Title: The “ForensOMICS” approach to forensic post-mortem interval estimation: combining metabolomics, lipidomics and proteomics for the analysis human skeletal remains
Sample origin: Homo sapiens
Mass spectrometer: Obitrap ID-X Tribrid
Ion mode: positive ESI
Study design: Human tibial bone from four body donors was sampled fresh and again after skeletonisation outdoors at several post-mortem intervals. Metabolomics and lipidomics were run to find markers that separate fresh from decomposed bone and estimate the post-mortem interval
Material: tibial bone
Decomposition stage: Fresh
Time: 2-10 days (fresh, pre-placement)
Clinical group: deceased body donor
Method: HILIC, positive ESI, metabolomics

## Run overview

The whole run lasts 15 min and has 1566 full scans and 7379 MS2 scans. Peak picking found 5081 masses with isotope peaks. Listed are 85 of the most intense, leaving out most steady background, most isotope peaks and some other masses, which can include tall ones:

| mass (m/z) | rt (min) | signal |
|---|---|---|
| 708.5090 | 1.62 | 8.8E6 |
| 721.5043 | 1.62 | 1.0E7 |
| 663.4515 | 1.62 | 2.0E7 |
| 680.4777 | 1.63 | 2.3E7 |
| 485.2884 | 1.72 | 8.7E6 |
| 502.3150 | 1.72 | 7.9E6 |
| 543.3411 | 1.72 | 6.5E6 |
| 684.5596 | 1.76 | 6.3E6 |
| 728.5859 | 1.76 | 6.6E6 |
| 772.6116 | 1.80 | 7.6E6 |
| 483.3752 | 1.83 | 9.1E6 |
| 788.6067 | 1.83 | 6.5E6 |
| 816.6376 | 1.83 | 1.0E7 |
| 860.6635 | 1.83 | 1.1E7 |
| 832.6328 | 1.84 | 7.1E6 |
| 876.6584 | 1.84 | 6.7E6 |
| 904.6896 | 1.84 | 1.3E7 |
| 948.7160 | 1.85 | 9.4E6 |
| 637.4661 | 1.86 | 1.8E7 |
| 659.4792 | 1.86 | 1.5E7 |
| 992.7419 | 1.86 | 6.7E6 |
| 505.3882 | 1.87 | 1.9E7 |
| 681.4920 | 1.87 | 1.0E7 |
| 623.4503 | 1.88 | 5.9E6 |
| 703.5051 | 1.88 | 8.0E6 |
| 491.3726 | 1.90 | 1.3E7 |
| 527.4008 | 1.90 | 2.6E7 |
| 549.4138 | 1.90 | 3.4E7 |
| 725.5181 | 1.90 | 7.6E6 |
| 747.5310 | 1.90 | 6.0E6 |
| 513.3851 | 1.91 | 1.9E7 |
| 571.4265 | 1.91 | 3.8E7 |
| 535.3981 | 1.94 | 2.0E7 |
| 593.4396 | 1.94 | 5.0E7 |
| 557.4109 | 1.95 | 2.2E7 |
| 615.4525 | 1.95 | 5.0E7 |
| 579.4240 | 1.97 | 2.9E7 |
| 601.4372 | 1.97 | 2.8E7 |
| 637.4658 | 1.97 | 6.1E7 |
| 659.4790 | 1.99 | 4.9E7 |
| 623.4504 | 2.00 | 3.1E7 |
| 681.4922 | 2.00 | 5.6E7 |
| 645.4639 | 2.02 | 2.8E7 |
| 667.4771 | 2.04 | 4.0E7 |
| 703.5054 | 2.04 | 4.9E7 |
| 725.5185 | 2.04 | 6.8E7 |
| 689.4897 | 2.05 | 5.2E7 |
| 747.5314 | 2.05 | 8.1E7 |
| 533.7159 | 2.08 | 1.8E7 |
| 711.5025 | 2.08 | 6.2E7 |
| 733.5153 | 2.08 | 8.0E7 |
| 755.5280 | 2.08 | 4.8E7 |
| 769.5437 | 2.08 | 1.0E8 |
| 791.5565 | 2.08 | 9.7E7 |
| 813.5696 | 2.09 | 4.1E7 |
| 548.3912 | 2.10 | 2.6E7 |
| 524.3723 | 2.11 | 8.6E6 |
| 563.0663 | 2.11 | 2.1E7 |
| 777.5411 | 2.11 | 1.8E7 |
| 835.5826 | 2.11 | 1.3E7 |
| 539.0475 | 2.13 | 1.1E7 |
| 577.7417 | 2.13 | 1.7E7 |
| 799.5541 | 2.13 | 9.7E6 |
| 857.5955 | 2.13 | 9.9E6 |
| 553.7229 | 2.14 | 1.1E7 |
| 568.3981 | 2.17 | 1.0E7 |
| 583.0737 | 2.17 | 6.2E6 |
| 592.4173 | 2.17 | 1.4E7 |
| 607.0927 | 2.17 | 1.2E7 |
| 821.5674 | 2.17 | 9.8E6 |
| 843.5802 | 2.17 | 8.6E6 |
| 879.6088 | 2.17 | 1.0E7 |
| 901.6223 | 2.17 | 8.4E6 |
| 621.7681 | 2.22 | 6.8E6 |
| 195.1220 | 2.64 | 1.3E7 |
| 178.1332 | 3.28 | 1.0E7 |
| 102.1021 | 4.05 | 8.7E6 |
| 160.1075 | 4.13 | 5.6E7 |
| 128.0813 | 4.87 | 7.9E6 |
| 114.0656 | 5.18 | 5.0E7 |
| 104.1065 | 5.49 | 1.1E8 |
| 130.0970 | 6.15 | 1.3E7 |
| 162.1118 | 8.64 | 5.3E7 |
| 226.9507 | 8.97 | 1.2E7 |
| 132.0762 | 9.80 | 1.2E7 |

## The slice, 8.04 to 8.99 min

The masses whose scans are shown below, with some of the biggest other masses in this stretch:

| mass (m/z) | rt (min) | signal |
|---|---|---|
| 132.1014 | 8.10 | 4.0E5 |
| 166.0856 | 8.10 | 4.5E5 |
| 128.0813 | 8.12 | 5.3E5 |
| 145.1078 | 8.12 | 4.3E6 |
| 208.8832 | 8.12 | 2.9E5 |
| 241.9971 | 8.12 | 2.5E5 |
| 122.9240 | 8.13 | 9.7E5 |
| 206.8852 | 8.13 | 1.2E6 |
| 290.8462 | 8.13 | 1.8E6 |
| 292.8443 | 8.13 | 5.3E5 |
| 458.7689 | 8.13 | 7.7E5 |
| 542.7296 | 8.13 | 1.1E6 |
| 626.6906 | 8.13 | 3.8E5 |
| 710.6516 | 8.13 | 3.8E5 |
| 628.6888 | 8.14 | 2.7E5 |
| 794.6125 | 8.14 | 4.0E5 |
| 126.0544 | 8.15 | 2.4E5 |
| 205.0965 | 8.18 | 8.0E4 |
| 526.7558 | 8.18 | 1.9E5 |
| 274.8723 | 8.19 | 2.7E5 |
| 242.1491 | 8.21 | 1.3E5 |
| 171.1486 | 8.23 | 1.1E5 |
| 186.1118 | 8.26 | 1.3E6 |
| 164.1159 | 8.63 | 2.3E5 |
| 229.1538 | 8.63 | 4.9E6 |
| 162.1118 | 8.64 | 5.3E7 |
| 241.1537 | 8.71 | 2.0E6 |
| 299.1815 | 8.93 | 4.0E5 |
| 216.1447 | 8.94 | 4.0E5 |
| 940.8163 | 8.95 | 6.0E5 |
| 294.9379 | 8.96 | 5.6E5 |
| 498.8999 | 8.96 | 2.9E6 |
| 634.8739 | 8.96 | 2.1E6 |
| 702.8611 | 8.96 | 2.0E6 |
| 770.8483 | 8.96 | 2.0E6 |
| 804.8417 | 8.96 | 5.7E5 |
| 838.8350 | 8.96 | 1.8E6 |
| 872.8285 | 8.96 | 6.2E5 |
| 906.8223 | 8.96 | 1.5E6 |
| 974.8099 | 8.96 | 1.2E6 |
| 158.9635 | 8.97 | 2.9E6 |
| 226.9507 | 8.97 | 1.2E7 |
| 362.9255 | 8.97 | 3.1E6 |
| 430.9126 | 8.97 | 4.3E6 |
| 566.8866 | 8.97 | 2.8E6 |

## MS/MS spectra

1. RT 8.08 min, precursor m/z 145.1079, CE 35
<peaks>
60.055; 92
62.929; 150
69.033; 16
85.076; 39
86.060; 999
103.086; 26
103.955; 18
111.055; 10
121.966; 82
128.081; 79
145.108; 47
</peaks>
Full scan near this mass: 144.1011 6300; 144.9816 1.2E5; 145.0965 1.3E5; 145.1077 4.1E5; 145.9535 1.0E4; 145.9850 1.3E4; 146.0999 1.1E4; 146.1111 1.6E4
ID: [M+H]+ of C5H12N4O, probably 4-guanidinobutanamide, NC(=O)CCCN=C(N)N. Confidence 0.80.
Peak assignments: 145.108 precursor; 128.081 C5H10N3O+ (NH3 lost); 86.060 C4H8NO+ (*CCCC(N)=O)
Chance of each structure for C5H12N4O [M+H]+: 4-guanidinobutanamide, NC(=O)CCCN=C(N)N, p=80%; none of these, p=20%

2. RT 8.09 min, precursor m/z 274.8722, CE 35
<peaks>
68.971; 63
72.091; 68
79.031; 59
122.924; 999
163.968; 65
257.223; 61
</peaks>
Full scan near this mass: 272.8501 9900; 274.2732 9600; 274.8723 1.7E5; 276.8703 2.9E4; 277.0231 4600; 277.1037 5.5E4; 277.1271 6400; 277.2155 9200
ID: Reads as inorganic or metal-containing ion. Confidence 0.65.

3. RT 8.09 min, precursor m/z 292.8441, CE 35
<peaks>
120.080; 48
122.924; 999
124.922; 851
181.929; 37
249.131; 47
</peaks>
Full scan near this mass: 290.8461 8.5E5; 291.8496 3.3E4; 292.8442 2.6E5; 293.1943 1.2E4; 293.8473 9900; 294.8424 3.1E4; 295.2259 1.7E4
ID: Reads as inorganic or metal-containing ion. Confidence 0.80.

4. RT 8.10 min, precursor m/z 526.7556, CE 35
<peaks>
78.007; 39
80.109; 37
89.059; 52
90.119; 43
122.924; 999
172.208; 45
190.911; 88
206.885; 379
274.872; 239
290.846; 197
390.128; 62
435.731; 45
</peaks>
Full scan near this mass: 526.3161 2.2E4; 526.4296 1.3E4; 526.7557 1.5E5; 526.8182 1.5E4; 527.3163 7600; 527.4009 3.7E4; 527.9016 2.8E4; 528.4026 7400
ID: Reads as inorganic or metal-containing ion. Confidence 0.80.

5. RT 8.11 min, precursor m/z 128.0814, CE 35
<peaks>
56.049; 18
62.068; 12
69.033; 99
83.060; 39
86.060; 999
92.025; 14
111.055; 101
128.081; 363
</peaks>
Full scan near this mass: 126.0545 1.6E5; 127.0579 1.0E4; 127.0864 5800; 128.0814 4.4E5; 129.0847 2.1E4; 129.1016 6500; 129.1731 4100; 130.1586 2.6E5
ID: Comes out with scan 1, and together they fit one molecule, C5H12N4O, as [M+H]+ there and [M+H-NH3]+ here. The ion is then C5H10N3O+.
Peak assignments: 128.081 precursor; 111.055 C5H7N2O+ (NH3 lost); 86.060 C4H8NO+ (CH2N2 lost); 69.033 C4H5O+ (CH5N3 lost)

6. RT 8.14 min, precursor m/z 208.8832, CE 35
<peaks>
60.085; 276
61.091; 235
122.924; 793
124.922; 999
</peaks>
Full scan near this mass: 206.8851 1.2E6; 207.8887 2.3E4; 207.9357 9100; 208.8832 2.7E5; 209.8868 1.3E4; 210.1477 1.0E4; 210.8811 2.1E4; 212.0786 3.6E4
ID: Reads as inorganic or metal-containing ion. Confidence 0.65.

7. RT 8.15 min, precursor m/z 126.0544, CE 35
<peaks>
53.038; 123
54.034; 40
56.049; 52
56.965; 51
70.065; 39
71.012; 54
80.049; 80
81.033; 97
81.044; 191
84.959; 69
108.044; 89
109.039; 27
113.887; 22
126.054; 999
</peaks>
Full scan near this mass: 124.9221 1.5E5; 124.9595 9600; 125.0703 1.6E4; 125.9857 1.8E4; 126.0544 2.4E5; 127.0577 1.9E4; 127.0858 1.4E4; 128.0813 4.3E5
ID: Likely formula C6H7NO2 ([M+H]+, ion C6H8NO2+). Confidence 0.93.
Peak assignments: 126.054 precursor; 108.044 C6H6NO+ (H2O lost); 81.033 C5H5O+ (CH3NO lost); 80.049 C5H6N+ (CH2O2 lost); 71.012 C3H3O2+ (C3H5N lost); 70.065 C4H8N+ (C2O2 lost); 56.049 C3H6N+ (C3H2O2 lost); 54.034 C3H4N+ (C3H4O2 lost); 53.038 C4H5+ (C2H3NO2 lost)
Chance of each structure for C6H7NO2 [M+H]+: 2-methyl-4H-1,4-oxazepin-5-one, CC1=CNC(=O)C=CO1, p=8%; Cc1c[nH]c(=O)cc1O, p=7%; 2H-oxazocin-6-ol, Oc1ccc[nH]occ1, p=4%; 4-hydroxy-2-methyl-3H-pyridin-6-one, CC1=NC(=O)C=C(O)C1, p=4%; none of these, p=77%

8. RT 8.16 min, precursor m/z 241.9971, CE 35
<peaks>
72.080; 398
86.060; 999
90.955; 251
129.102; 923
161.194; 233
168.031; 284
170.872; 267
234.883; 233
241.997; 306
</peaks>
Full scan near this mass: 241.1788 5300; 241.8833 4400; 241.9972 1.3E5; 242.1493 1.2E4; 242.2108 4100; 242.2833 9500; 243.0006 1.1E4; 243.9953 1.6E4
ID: No annotation.

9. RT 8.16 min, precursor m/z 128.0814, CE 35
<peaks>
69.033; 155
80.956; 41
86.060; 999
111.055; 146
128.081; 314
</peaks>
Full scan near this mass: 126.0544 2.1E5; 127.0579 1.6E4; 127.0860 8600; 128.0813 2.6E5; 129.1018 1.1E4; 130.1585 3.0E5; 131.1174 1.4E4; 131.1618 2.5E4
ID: Elutes with scan 1, and together they fit one molecule, C5H12N4O, as [M+H]+ there and [M+H-NH3]+ here. So this ion is probably C5H10N3O+.
Peak assignments: 128.081 precursor; 111.055 C5H7N2O+ (NH3 lost); 86.060 C4H8NO+ (CH2N2 lost); 69.033 C4H5O+ (CH5N3 lost)
Chance of each structure: 4-guanidinobutanoic acid, NC(N)=NCCCC(=O)O as [M+H-H2O]+, p=7%; NC1=NCCCC(=O)N1 as [M+H]+ (in silico), p=4%; none of these, p=89%

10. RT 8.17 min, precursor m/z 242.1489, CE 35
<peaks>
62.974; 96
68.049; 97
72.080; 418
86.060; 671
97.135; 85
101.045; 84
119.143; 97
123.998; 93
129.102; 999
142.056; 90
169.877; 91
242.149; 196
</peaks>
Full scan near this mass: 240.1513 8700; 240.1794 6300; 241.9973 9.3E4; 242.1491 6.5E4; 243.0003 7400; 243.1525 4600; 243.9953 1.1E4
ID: [M+H]+ of C11H19N3O3; probably O=C(NCC(=O)N1CCCC1)C1CC(O)CN1 or a near isomer. Confidence 0.75. Likely class: Carboxylic acids and derivatives. The spectrum may be mixed.
Peak assignments: 242.149 precursor; 129.102 C6H13N2O+; 86.060 C4H8NO+; 72.080 C4H10N+; 68.049 C4H6N+

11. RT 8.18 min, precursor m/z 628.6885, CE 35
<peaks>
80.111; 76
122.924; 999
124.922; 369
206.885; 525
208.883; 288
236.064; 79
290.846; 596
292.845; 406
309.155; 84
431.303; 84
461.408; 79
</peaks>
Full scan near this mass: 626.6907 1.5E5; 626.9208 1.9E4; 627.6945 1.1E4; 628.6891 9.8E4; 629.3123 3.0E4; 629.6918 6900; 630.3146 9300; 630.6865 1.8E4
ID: Reads as inorganic or metal-containing ion. Confidence 0.80.

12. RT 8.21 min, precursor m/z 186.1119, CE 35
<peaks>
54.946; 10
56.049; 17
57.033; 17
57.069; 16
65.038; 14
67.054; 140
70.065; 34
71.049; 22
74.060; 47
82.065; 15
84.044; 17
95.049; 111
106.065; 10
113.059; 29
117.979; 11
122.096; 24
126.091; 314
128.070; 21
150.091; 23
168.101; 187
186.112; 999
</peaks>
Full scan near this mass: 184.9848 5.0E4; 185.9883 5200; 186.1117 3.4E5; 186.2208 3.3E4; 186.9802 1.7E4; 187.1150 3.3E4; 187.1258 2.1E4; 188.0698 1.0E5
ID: Composition C9H16NO3+; not identified further. Confidence 1.00.
Peak assignments: 186.112 precursor; 168.101 C9H14NO2+ (H2O lost); 150.091 C9H12NO+ (2 H2O lost); 128.070 C6H10NO2+ (C3H6O lost); 126.091 C7H12NO+ (C2H4O2 lost); 122.096 C8H12N+ (CH2O2 + H2O lost); 113.059 C6H9O2+ (C3H7NO lost); 95.049 C6H7O+ (C3H9NO2 lost); 84.044 C4H6NO+; 82.065 C5H8N+; 74.060 C3H8NO+; 71.049 C4H7O+; 70.065 C4H8N+; 67.054 C5H7+; 65.038 C5H5+; 57.069 C4H9+; 57.033 C3H5O+; 56.049 C3H6N+

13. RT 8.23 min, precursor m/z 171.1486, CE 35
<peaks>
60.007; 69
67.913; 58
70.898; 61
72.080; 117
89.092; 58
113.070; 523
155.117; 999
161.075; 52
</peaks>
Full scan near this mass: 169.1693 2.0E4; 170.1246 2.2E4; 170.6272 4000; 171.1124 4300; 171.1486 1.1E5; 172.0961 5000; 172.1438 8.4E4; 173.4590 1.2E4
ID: Composition C9H19N2O+; not identified further. Confidence 0.96.
Peak assignments: 155.117 C8H15N2O+ (CH4 lost); 113.070 C5H9N2O+ (C4H10 lost); 72.080 C4H10N+ (C5H9NO lost)

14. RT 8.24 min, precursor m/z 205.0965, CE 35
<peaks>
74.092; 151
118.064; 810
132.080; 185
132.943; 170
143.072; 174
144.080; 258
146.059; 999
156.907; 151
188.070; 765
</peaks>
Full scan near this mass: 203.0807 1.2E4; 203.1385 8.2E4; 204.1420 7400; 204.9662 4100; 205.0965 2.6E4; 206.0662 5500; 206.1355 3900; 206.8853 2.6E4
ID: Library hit: Tryptophan; C11H12N2O2; [M+H]+; NC(Cc1c[nH]c2ccccc12)C(=O)O. No standard was run, so an isomer is possible. (Organoheterocyclic compounds / Indoles and derivatives).
Peak assignments: 188.070 C11H10NO2+ (NH3 lost); 146.059 C9H8NO+ (C2H5NO lost); 144.080 C10H10N+ (CH3NO2 lost); 143.072 C10H9N+•; 132.080 C9H10N+ (*Cc1c[nH]c2ccccc12); 118.064 C8H8N+ (*c1c[nH]c2ccccc12)

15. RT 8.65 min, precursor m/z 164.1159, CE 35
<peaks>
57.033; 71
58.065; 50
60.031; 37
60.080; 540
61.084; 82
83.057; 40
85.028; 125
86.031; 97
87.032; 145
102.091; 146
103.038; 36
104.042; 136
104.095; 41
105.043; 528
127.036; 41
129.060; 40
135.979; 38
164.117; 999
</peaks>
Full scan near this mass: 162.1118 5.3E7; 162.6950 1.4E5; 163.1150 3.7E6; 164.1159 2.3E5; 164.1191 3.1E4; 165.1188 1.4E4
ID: Neutral losses: C3H9N to 105.043.

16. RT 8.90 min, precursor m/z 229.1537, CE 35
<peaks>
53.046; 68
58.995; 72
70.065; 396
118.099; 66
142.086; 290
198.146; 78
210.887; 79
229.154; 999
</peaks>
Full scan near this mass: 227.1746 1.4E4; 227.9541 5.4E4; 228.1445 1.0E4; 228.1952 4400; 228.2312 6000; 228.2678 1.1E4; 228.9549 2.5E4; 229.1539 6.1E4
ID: Ion formula probably C11H21N2O3+. Confidence 0.74.
Peak assignments: 229.154 precursor; 142.086 C7H12NO2+ (C4H9NO lost); 70.065 C4H8N+

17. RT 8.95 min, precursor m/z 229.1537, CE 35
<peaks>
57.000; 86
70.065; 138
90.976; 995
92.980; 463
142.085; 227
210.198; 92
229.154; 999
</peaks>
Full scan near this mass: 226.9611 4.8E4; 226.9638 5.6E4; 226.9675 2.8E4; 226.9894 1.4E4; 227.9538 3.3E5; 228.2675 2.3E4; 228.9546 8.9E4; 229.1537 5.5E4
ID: Ion formula probably C11H21N2O3+. This scan alone may not settle the call. Some main peaks are unassigned, so the spectrum may be mixed. The spectrum may be mixed.

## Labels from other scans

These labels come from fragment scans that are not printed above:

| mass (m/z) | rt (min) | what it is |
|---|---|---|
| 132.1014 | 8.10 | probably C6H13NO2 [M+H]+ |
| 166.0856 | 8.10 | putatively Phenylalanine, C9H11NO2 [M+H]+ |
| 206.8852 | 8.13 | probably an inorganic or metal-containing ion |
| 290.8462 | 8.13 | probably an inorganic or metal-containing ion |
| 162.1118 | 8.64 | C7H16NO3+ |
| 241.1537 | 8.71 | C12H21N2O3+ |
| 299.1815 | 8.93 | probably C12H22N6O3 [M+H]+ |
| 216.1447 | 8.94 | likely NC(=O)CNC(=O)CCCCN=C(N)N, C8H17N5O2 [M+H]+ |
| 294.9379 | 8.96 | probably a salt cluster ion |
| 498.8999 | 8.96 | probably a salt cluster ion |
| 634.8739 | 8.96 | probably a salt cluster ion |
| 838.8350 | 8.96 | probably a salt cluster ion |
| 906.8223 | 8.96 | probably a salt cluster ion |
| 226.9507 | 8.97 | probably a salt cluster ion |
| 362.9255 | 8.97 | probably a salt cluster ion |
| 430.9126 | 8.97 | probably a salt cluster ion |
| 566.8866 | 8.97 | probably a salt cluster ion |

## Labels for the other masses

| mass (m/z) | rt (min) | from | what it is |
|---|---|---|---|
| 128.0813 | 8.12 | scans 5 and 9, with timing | probably [M+H-NH3]+ of the molecule that gives 145.1078 (likely 4-guanidinobutanamide) |
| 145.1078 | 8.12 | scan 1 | likely 4-guanidinobutanamide, C5H12N4O [M+H]+ |
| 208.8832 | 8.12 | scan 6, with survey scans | probably an isotope peak of 206.8852 |
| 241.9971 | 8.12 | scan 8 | unassigned |
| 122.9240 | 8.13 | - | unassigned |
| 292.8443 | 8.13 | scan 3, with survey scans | probably an isotope peak of 290.8462 |
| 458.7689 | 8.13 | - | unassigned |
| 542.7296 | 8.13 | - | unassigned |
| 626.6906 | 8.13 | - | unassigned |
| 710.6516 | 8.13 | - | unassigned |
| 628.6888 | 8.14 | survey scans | probably an isotope peak of 626.6906 |
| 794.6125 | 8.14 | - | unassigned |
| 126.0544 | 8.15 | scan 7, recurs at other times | probably C6H7NO2 [M+H]+ (perhaps background, or a peak's tail) |
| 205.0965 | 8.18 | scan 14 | putatively Tryptophan, C11H12N2O2 [M+H]+ |
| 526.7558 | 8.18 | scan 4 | probably an inorganic or metal-containing ion |
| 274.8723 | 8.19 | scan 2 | probably an inorganic or metal-containing ion |
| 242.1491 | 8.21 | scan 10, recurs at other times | likely O=C(NCC(=O)N1CCCC1)C1CC(O)CN1 or an isomer, C11H19N3O3 [M+H]+ (the spectrum may be mixed) (perhaps background, or a peak's tail) |
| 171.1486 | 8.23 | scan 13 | C9H19N2O+ |
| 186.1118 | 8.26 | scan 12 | C9H16NO3+ |
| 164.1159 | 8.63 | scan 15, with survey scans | probably an isotope peak of 162.1118 |
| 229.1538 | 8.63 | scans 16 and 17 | tentatively C11H21N2O3+ |
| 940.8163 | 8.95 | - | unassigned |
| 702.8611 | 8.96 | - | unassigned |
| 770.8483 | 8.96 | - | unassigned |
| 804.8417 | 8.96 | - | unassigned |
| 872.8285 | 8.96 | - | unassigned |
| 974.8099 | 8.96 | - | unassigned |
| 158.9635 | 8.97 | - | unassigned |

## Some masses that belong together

- At 8.12 min, 2 masses probably come from one molecule, likely 4-guanidinobutanamide (C5H12N4O): 145.1078 [M+H]+ and 128.0813 [M+H-NH3]+.